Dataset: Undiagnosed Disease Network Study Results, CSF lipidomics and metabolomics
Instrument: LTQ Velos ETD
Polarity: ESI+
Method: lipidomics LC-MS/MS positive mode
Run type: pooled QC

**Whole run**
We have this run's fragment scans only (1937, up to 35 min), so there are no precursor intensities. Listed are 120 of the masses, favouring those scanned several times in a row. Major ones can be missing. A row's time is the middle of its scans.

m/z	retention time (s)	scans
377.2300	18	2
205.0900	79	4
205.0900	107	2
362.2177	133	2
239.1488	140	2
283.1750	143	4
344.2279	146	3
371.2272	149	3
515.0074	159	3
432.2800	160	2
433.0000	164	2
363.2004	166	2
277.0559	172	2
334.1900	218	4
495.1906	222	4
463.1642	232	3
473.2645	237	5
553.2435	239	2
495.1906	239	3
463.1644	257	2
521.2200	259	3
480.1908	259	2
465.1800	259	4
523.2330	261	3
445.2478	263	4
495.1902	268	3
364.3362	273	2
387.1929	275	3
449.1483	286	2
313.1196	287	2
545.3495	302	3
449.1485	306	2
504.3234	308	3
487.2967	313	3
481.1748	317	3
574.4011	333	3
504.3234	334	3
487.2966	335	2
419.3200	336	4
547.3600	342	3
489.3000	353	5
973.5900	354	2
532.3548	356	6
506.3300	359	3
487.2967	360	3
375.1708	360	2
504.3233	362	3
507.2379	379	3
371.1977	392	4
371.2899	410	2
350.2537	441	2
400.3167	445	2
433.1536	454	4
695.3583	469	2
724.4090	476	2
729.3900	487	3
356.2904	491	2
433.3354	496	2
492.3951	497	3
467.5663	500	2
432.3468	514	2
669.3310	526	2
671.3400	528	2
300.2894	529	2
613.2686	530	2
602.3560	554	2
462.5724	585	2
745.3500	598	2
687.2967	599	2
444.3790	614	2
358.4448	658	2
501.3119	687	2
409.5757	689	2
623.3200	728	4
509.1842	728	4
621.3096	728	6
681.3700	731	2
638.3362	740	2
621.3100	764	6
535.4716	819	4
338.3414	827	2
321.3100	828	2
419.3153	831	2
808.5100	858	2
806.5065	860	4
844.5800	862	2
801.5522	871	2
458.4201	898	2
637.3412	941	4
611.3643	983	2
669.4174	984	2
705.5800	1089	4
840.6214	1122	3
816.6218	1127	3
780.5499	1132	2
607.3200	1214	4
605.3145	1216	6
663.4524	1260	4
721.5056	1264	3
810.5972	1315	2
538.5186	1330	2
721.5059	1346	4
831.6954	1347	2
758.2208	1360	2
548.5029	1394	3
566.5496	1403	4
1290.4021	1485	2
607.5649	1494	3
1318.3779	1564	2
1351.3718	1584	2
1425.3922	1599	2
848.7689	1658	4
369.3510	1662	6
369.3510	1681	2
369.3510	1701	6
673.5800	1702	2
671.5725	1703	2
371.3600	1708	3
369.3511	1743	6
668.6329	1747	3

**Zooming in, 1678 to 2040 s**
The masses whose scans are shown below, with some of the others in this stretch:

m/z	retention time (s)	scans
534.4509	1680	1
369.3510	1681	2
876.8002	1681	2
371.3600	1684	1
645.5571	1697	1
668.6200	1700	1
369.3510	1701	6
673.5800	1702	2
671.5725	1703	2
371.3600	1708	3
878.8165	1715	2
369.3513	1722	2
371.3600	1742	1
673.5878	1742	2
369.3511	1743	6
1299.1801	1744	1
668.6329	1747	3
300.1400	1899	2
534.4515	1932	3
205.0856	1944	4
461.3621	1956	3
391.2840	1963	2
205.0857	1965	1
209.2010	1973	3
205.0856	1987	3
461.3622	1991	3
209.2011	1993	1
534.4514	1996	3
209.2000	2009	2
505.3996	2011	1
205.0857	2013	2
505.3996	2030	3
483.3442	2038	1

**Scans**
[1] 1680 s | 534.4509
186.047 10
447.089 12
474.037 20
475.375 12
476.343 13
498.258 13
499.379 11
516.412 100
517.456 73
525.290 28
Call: Ion formula probably C33H60NO4+.

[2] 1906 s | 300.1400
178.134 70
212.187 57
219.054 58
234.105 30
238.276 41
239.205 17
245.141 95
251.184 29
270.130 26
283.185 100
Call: Precursor loses CH2O to 270.130.

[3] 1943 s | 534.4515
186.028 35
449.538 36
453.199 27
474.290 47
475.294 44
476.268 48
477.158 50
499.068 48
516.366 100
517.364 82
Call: Ion formula probably C33H60NO4+. A better scan would help confirm this. Some main peaks are unassigned, so the spectrum may be mixed.

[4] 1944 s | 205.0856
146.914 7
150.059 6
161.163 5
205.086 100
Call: Ion formula probably C12H13O3+.

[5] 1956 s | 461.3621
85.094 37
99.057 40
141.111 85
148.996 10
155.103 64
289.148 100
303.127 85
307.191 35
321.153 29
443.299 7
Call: Ion formula probably C29H49O4+. This ion alone may not settle the call. Some main peaks are unassigned, so the spectrum may be mixed.

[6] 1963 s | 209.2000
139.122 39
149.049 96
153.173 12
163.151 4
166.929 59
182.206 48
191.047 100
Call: Likely siloxane background ion. A better scan would help confirm this. (p = 0.91)

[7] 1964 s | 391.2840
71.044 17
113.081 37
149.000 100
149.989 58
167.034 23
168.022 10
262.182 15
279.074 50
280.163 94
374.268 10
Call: Ion formula probably C24H39O4+. Some main peaks are unassigned, so the spectrum may be mixed.

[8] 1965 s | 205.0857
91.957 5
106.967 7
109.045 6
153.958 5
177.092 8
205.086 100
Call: Ion formula probably C12H13O3+. A better scan would help confirm this.

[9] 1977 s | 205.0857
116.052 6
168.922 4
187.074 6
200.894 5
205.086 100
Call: Ion formula probably C12H13O3+. A better scan would help confirm this.

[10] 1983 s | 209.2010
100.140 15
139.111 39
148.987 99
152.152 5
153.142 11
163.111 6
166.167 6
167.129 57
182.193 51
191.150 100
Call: Ion formula C13H25N2+; adduct and structure open. A better scan would help confirm this. Some main peaks are unassigned, so the spectrum may be mixed.

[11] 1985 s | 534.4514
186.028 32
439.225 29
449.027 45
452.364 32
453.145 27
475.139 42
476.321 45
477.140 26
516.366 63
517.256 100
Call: Ion formula probably C33H60NO4+. A better scan would help confirm this.

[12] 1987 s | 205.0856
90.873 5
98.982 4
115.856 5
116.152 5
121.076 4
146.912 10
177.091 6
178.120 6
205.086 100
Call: Ion formula probably C12H13O3+. A better scan would help confirm this.

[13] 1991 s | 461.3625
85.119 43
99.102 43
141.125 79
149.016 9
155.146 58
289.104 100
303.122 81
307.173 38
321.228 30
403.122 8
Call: Ion formula probably C29H49O4+. This ion alone may not settle the call. Some main peaks are unassigned, so the spectrum may be mixed.

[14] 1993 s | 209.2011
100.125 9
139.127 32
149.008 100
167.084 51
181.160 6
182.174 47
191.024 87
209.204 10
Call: Likely siloxane background ion. A better scan would help confirm this. (p = 0.88)

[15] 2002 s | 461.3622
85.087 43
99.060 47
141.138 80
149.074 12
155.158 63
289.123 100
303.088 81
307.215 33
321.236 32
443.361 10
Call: Ion formula probably C29H49O4+. This ion alone may not settle the call. Some main peaks are unassigned, so the spectrum may be mixed.

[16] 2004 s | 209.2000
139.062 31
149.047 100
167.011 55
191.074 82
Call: Likely siloxane background ion. A better scan would help confirm this. (p = 0.90)

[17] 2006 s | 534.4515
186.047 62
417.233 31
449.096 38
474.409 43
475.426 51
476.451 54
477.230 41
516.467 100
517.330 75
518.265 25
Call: Ion formula probably C33H60NO4+.

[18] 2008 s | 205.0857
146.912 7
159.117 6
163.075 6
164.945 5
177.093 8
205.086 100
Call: Ion formula probably C12H13O3+.

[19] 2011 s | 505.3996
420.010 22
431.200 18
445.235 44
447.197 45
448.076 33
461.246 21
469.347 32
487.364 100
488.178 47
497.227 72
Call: Ion formula probably C30H53N2O4+. A better scan would help confirm this. Some main peaks are unassigned, so the spectrum may be mixed.

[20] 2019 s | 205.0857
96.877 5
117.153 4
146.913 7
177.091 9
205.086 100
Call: Ion formula probably C12H13O3+.

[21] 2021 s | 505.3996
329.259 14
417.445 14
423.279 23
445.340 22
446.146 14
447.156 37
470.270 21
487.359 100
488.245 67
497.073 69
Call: Ion formula probably C30H53N2O4+. A better scan would help confirm this. Some main peaks are unassigned, so the spectrum may be mixed.

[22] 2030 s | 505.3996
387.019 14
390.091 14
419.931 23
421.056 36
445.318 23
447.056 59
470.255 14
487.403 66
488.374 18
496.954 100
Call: Ion formula probably C30H53N2O4+. A better scan would help confirm this. Some main peaks are unassigned, so the spectrum may be mixed.

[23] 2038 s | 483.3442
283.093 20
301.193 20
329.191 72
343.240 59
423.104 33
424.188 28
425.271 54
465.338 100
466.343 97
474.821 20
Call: Ion formula probably C29H48NaO4+. This ion alone may not settle the call.

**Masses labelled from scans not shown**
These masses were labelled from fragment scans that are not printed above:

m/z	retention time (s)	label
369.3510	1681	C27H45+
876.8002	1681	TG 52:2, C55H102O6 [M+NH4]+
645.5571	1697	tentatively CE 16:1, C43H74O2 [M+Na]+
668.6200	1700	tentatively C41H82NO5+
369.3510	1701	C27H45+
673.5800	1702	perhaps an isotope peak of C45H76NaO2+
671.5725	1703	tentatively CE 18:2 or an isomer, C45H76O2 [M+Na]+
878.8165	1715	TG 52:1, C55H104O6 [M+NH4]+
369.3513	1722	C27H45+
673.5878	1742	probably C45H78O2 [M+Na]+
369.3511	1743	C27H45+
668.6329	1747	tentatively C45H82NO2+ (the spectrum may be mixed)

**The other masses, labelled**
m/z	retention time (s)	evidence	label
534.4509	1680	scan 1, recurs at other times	tentatively C33H60NO4+ (perhaps background, or a peak's tail)
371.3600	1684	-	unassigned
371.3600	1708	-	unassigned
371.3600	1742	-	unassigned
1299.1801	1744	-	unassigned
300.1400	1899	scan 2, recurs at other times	unassigned (perhaps background, or a peak's tail)
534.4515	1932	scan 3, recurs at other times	tentatively C33H60NO4+ (the spectrum may be mixed) (perhaps background, or a peak's tail)
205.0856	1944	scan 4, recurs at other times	tentatively C12H13O3+ (perhaps background, or a peak's tail)
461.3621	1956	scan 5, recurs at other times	tentatively C29H49O4+ (the spectrum may be mixed) (perhaps background, or a peak's tail)
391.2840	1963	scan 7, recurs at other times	tentatively C24H39O4+ (the spectrum may be mixed) (perhaps background, or a peak's tail)
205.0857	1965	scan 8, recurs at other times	tentatively C12H13O3+ (perhaps background, or a peak's tail)
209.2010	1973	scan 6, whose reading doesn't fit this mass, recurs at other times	unassigned (perhaps background, or a peak's tail)
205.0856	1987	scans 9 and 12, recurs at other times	tentatively C12H13O3+ (perhaps background, or a peak's tail)
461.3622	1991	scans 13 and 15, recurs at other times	tentatively C29H49O4+ (the spectrum may be mixed) (perhaps background, or a peak's tail)
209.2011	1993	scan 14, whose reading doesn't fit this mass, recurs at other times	unassigned (perhaps background, or a peak's tail)
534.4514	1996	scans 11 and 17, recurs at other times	tentatively C33H60NO4+ (perhaps background, or a peak's tail)
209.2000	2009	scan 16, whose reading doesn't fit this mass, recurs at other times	unassigned (perhaps background, or a peak's tail)
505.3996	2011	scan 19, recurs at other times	tentatively C30H53N2O4+ (the spectrum may be mixed) (perhaps background, or a peak's tail)
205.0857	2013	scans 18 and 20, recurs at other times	tentatively C12H13O3+ (perhaps background, or a peak's tail)
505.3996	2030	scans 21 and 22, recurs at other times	tentatively C30H53N2O4+ (the spectrum may be mixed) (perhaps background, or a peak's tail)
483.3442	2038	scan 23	tentatively C29H48NaO4+